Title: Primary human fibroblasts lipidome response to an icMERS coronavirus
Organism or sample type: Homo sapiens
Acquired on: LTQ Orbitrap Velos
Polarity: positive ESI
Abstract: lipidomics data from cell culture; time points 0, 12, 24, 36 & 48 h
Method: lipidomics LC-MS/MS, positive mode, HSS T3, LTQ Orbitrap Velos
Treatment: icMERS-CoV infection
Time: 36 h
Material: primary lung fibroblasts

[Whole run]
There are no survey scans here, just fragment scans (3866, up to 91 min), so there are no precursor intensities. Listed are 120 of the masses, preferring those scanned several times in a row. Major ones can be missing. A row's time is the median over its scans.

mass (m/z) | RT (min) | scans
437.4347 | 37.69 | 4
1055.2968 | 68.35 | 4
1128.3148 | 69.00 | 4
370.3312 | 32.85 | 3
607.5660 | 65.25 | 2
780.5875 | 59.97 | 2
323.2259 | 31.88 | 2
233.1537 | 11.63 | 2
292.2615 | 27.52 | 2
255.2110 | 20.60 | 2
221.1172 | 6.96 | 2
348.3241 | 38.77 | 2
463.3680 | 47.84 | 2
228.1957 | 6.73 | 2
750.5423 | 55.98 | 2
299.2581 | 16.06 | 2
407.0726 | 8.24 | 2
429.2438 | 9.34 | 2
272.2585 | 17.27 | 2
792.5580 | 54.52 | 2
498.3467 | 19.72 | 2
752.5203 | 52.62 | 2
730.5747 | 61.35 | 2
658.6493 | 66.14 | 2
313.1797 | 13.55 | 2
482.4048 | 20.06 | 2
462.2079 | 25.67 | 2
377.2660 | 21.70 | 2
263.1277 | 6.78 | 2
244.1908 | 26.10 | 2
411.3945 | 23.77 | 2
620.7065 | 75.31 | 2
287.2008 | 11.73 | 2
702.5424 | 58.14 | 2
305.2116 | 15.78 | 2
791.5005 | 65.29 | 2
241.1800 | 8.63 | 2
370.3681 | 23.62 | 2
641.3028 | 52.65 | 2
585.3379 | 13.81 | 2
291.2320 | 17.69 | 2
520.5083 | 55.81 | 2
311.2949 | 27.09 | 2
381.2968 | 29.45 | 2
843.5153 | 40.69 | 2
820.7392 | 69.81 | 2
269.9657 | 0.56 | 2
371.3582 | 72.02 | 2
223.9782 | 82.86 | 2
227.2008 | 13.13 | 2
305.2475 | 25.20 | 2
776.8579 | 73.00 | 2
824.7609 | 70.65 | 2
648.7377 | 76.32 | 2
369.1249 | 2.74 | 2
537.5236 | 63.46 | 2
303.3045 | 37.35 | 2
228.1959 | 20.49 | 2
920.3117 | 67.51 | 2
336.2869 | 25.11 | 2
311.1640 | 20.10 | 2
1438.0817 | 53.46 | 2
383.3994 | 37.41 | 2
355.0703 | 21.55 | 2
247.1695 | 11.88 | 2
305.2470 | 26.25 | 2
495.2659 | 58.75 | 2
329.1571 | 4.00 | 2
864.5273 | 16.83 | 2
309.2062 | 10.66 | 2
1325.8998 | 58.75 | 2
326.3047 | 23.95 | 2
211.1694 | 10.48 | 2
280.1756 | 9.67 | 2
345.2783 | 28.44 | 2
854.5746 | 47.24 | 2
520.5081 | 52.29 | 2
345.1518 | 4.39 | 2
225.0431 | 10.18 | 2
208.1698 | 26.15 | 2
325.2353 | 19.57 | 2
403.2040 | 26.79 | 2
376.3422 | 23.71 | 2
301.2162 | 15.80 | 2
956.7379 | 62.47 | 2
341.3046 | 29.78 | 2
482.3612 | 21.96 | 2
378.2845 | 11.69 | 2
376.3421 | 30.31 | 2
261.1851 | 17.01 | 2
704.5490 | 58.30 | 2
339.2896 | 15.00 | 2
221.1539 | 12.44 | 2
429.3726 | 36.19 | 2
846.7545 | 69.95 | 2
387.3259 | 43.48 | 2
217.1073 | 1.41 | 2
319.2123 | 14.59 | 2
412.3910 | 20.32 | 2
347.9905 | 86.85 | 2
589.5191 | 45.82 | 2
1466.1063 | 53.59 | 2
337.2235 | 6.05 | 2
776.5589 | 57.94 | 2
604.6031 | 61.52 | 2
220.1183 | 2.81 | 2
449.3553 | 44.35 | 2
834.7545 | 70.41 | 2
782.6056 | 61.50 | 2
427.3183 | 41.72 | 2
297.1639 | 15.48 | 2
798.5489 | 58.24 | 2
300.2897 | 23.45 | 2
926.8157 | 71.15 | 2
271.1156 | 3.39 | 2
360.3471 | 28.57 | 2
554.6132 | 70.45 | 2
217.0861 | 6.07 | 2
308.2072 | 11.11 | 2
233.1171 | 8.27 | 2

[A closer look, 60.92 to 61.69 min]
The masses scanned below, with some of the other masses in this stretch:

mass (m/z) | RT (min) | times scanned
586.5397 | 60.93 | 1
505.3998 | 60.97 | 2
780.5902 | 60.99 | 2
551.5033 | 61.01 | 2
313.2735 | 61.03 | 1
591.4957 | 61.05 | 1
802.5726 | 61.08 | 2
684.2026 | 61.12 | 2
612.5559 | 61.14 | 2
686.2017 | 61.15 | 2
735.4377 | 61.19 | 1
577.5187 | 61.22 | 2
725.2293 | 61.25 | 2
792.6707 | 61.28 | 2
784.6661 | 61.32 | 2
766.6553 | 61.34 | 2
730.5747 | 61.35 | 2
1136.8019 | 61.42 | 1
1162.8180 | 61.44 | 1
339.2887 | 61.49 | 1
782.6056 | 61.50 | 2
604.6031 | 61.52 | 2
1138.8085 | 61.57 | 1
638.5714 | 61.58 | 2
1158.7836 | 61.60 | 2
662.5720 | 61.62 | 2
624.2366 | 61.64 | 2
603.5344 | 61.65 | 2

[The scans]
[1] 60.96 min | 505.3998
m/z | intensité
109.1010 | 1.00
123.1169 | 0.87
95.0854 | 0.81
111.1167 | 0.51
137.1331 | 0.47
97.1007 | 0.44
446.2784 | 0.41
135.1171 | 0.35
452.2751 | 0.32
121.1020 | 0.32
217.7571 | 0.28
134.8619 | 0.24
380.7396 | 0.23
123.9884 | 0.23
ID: Tentative composition C30H53N2O4+. A better scan would help confirm this.
Peak assignments: 137.1331 C10H17+; 135.1171 C10H15+; 123.1169 C9H15+; 121.1020 C9H13+; 111.1167 C8H15+; 109.1010 C8H13+; 97.1007 C7H13+; 95.0854 C7H11+

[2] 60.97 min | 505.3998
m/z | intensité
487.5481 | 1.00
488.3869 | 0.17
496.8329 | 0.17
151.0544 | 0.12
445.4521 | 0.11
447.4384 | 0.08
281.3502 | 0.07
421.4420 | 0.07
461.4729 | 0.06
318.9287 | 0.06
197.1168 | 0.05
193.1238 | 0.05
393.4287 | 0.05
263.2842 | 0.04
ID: Tentative composition C30H53N2O4+. A better scan would help confirm this.

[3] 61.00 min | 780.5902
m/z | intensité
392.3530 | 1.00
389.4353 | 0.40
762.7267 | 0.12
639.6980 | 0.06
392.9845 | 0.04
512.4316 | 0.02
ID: Tentative composition C45H83NO7P+. Class: Glycerophospholipids. A better scan would help confirm this.
Peak assignments: 392.3530 C25H46NO2+

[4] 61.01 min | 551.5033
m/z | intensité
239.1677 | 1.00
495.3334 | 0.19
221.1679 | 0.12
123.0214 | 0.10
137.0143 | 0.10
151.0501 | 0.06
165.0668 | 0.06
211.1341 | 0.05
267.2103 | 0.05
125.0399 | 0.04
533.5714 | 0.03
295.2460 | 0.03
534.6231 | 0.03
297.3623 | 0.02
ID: Ion formula C35H67O4+; adduct and structure open. A better scan would help confirm this.

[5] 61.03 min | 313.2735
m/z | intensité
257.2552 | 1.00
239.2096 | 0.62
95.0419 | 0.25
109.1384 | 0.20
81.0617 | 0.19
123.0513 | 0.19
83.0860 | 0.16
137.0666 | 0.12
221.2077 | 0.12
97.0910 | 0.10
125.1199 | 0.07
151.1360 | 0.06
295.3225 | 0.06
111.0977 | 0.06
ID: Ion formula C19H37O3+; adduct and structure open. A better scan would help confirm this. Some main peaks are unassigned, so the spectrum may be mixed.

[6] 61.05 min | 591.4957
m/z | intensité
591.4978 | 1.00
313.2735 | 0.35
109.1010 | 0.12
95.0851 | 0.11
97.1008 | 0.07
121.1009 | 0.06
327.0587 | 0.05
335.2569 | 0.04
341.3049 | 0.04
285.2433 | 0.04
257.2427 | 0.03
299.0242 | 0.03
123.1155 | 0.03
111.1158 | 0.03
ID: Tentative composition C35H68NaO5+.
Peak assignments: 591.4978 precursor; 341.3049 C21H41O3+; 335.2569 C19H36NaO3+; 313.2735 C19H37O3+; 285.2433 C17H33O3+; 121.1009 C9H13+; 111.1158 C8H15+; 109.1010 C8H13+; 97.1008 C7H13+; 95.0851 C7H11+

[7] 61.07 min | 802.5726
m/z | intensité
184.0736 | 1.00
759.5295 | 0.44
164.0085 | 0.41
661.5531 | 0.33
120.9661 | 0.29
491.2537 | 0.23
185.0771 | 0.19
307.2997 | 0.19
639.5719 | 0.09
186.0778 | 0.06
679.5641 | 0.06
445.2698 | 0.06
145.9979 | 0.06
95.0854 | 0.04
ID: Tentative composition C45H82NNaO7P+. Class: Glycerophospholipids.
Peak assignments: 759.5295 C43H77NaO7P+ loss of C2H5N; 639.5719 C43H75O3+ loss of C2H7NNaO4P; 491.2537 C25H41NaO6P+; 307.2997 C21H39O+; 164.0085 C2H8NNaO4P+; 145.9979 C2H6NNaO3P+; 95.0854 C7H11+

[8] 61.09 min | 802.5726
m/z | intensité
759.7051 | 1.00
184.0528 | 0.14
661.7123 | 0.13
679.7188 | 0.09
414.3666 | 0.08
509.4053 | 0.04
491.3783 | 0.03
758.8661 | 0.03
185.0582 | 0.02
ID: Tentative composition C45H82NNaO7P+. A better scan would help confirm this. Some main peaks are unassigned, so the spectrum may be mixed.

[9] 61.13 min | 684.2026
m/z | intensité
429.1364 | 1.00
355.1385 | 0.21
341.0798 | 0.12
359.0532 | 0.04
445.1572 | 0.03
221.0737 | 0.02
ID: Likely siloxane background ion. A better scan would help confirm this.

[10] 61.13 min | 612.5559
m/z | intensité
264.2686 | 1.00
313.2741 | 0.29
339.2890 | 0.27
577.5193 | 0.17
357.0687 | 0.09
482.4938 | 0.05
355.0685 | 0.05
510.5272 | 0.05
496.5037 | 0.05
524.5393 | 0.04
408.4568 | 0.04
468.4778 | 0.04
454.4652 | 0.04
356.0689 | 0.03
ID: Ion formula C37H74NO5+; adduct and structure open. Class: Glycerolipids.
Peak assignments: 577.5193 C37H69O4+ loss of H2O + NH3; 482.4938 C31H64NO2+ loss of C6H10O3; 339.2890 C21H39O3+; 313.2741 C19H37O3+; 264.2686 C18H34N+

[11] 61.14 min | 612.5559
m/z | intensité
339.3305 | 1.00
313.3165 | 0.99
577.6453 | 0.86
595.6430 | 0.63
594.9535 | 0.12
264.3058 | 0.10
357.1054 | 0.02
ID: Tentative composition C37H74NO5+. A better scan would help confirm this. Some main peaks are unassigned, so the spectrum may be mixed.

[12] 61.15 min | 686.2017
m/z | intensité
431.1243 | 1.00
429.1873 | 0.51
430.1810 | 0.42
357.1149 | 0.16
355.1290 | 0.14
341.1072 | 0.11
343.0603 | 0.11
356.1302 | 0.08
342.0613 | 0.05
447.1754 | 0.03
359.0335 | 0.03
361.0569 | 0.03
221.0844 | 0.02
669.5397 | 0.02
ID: Likely siloxane background ion. A better scan would help confirm this.

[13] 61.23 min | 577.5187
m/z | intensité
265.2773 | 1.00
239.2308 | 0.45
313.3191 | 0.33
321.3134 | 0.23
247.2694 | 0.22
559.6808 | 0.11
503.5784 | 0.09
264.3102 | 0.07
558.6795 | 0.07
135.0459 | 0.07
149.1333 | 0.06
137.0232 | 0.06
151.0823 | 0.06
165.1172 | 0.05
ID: Tentative composition C37H69O4+. Some main peaks are unassigned, so the spectrum may be mixed.

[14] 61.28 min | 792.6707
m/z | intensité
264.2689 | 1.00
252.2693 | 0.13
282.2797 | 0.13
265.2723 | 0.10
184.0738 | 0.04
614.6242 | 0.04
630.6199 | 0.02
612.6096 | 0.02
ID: A weak lead: HexCer 42:2;O2, C48H91NO8, [M+H-H2O]+.
Peak assignments: 614.6242 C42H80NO+ loss of C6H10O6; 282.2797 C18H36NO+; 264.2689 C18H34N+; 252.2693 C17H34N+

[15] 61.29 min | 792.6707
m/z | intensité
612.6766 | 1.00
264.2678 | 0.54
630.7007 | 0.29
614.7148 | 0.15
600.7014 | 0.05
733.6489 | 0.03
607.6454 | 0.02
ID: Tentative composition C48H90NO7+.

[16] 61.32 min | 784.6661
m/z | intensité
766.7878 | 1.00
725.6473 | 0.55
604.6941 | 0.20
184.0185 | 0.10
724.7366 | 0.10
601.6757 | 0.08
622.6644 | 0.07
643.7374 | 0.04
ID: Ion formula C46H90NO8+; adduct and structure open. A better scan would help confirm this. Some main peaks are unassigned, so the spectrum may be mixed.

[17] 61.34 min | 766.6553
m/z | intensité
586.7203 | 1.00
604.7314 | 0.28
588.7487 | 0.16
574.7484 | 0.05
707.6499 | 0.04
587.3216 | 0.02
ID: Ion formula C46H88NO7+; adduct and structure open. A better scan would help confirm this. Some main peaks are unassigned, so the spectrum may be mixed.

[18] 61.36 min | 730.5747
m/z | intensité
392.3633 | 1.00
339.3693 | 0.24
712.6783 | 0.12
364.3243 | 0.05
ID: Tentative composition C41H81NO7P+. Class: Glycerophospholipids.

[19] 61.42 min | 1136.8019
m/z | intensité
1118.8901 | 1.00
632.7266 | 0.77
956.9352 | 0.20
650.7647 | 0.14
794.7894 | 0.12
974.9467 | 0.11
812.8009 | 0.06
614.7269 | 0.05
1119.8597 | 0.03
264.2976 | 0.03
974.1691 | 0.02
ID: Tentative composition C60H114NO18+. Another ion of the same compound would help confirm this. Some main peaks are unassigned, so the spectrum may be mixed.

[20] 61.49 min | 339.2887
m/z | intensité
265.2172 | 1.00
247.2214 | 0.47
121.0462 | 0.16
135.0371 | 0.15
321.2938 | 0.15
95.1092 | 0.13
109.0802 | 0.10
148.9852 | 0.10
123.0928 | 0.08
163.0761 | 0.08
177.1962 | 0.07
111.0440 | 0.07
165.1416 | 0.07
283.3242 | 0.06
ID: Tentative composition C21H39O3+. Some main peaks are unassigned, so the spectrum may be mixed.

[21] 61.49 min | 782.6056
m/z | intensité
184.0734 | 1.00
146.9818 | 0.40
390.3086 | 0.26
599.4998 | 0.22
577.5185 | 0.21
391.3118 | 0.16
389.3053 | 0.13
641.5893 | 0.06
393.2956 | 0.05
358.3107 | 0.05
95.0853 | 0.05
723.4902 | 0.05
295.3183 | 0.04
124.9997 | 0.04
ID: Tentative composition C45H85NO7P+. A better scan would help confirm this.
Peak assignments: 641.5893 C43H77O3+ loss of C2H8NO4P; 577.5185 C37H69O4+; 389.3053 C25H41O3+; 358.3107 C24H40NO+; 184.0734 C5H15NO4P+; 95.0853 C7H11+

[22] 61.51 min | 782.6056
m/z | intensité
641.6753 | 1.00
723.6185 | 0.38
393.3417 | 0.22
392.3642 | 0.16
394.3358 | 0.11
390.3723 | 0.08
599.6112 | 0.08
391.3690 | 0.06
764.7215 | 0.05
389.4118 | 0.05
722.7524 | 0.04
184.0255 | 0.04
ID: Tentative composition C45H85NO7P+. Some main peaks are unassigned, so the spectrum may be mixed.

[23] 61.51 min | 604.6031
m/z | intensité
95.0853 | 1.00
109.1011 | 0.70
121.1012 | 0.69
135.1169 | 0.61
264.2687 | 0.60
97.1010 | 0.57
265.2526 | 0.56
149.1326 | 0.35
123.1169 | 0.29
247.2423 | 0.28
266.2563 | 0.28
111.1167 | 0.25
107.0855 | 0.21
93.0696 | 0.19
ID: Cer 18:1;O2/22:0, C40H79NO3, [M+H-H2O]+; ceramide by its class-specific fragments.
Peak assignments: 265.2526 C18H33O+; 264.2687 C18H34N+; 247.2423 C18H31+; 149.1326 C11H17+; 135.1169 C10H15+; 123.1169 C9H15+; 121.1012 C9H13+; 111.1167 C8H15+; 109.1011 C8H13+; 107.0855 C8H11+; 97.1010 C7H13+; 95.0853 C7H11+; 93.0696 C7H9+

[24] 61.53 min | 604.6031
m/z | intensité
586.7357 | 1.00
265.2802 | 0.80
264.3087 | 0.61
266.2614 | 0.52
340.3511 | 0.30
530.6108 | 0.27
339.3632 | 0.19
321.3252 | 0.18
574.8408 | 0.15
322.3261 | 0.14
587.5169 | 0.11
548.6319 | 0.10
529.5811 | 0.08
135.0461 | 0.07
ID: Ion formula C40H78NO2+; adduct and structure open. A better scan would help confirm this. Some main peaks are unassigned, so the spectrum may be mixed.

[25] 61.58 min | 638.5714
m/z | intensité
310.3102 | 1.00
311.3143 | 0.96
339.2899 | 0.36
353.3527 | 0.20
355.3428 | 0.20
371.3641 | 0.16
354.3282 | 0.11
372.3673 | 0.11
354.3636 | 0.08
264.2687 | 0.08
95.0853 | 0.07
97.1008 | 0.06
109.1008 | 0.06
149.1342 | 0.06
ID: Tentative composition C39H76NO5+.

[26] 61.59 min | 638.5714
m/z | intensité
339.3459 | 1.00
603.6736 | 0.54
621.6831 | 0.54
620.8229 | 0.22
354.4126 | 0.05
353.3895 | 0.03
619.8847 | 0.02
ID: Tentative composition C39H76NO5+. A better scan would help confirm this. Some main peaks are unassigned, so the spectrum may be mixed.

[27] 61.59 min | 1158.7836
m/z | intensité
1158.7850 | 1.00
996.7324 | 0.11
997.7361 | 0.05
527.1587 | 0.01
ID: Tentatively CCCCCCCCCCCCCC=CC(O)C(COC1OC(CO)C(O)C(OC2OC(CO)C(O)C(O)C2O)C1OC1OC(CO)C(O)C(O)C1O)NC(=O)CCCCCCCCCCCCCCCCCCCCCCC or a related isomer (C60H113NO18, [M+Na]+). Class: Sphingolipids.
Peak assignments: 1158.7850 precursor; 996.7324 C54H103NNaO13+ loss of C6H10O5
Possible structures for C60H113NO18 [M+Na]+ (probability): CCCCCCCCCCCCCC=CC(O)C(COC1OC(CO)C(O)C(OC2OC(CO)C(O)C(O)C2O)C1OC1OC(CO)C(O)C(O)C1O)NC(=O)CCCCCCCCCCCCCCCCCCCCCCC, p=0.33; CCCCCCCCCCCCCC=CC(O)C(COC1OC(COC2OC(CO)C(OC3OC(CO)C(O)C(O)C3O)C(O)C2O)C(O)C(O)C1O)NC(=O)CCCCCCCCCCCCCCCCCCCCCCC, p=0.09; CCCCCCCCCCCCCC=CC(O)C(COC1OC(CO)C(OC2OC(CO)C(OC3OC(CO)C(O)C(O)C3O)C(O)C2O)C(O)C1O)NC(=O)CCCCCCCCCCCCCCCCCCCCCCC, p=0.07; iGb3Cer d18:1/24:0, CCCCCCCCCCCCCC=CC(O)C(COC1OC(CO)C(OC2OC(CO)C(O)C(OC3OC(CO)C(O)C(O)C3O)C2O)C(O)C1O)NC(=O)CCCCCCCCCCCCCCCCCCCCCCC, p=0.05; not listed, p=0.46

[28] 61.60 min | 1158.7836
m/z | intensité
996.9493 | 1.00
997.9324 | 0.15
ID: Tentative composition C60H113NNaO18+. A better scan would help confirm this.

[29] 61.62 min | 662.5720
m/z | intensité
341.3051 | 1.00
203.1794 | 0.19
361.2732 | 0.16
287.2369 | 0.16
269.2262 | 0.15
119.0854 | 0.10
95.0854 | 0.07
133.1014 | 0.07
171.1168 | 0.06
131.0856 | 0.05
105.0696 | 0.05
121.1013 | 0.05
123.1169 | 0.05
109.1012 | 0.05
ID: diacylglycerol; DG 18:0_20:4; C41H72O5; [M+NH4]+.
Peak assignments: 361.2732 C23H37O3+; 341.3051 C21H41O3+; 287.2369 C20H31O+; 269.2262 C20H29+; 203.1794 C15H23+; 171.1168 C13H15+; 133.1014 C10H13+; 131.0856 C10H11+; 123.1169 C9H15+; 121.1013 C9H13+; 119.0854 C9H11+; 109.1012 C8H13+; 105.0696 C8H9+; 95.0854 C7H11+

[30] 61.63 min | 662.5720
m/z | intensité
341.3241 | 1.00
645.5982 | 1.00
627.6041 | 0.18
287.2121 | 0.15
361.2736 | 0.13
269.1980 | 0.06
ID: Ion formula C41H76NO5+; adduct and structure open. A better scan would help confirm this. Some main peaks are unassigned, so the spectrum may be mixed.

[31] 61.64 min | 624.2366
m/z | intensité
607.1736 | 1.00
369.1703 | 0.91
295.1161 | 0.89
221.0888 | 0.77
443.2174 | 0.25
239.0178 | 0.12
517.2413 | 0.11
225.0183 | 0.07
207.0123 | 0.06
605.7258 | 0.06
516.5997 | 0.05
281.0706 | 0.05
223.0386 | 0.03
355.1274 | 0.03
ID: Likely siloxane background ion. A better scan would help confirm this.

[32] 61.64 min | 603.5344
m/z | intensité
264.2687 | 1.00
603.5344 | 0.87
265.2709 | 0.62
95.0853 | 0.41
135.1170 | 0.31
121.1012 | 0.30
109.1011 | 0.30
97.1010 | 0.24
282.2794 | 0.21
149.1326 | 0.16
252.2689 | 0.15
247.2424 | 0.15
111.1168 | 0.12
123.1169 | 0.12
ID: Tentative composition C39H71O4+. A better scan would help confirm this.

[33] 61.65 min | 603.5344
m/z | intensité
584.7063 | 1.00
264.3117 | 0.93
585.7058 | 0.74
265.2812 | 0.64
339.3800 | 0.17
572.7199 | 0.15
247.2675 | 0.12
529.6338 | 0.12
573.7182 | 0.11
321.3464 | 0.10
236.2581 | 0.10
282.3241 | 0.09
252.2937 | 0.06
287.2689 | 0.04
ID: Tentative composition C39H71O4+. A better scan would help confirm this. Some main peaks are unassigned, so the spectrum may be mixed.

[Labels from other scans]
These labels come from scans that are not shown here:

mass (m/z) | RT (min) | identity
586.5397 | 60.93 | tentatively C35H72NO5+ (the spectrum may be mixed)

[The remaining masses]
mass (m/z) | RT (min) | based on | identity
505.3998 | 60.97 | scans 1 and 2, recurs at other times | tentatively C30H53N2O4+ (perhaps background, or a peak's tail)
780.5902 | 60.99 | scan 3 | tentatively C45H83NO7P+
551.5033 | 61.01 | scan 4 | probably C35H67O4+
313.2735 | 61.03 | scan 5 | probably C19H37O3+ (the spectrum may be mixed)
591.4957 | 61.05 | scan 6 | tentatively C35H68NaO5+
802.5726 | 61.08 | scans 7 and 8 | tentatively C45H82NNaO7P+
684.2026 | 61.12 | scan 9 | probably a siloxane background ion
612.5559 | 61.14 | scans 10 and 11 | C37H74NO5+
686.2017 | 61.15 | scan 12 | probably a siloxane background ion
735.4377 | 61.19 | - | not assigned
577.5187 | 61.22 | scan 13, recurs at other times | tentatively C37H69O4+ (the spectrum may be mixed) (perhaps background, or a peak's tail)
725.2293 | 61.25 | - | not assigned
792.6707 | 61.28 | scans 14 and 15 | tentatively HexCer 42:2;O2, C48H91NO8 [M+H-H2O]+
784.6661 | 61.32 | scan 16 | probably C46H90NO8+ (the spectrum may be mixed)
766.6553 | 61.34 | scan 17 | probably C46H88NO7+ (the spectrum may be mixed)
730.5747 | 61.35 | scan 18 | tentatively C41H81NO7P+
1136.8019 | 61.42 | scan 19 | tentatively C60H114NO18+ (the spectrum may be mixed)
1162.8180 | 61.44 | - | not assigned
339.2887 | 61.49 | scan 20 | tentatively C21H39O3+ (the spectrum may be mixed)
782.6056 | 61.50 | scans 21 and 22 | tentatively C45H85NO7P+
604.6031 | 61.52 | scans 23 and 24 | Cer 18:1;O2/22:0, C40H79NO3 [M+H-H2O]+
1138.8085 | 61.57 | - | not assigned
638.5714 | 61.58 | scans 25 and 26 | tentatively C39H76NO5+
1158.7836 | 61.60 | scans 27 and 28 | tentatively CCCCCCCCCCCCCC=CC(O)C(COC1OC(CO)C(O)C(OC2OC(CO)C(O)C(O)C2O)C1OC1OC(CO)C(O)C(O)C1O)NC(=O)CCCCCCCCCCCCCCCCCCCCCCC or an isomer, C60H113NO18 [M+Na]+
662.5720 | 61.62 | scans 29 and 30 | DG 18:0_20:4, C41H72O5 [M+NH4]+
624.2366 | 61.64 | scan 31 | probably a siloxane background ion
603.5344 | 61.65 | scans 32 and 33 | tentatively C39H71O4+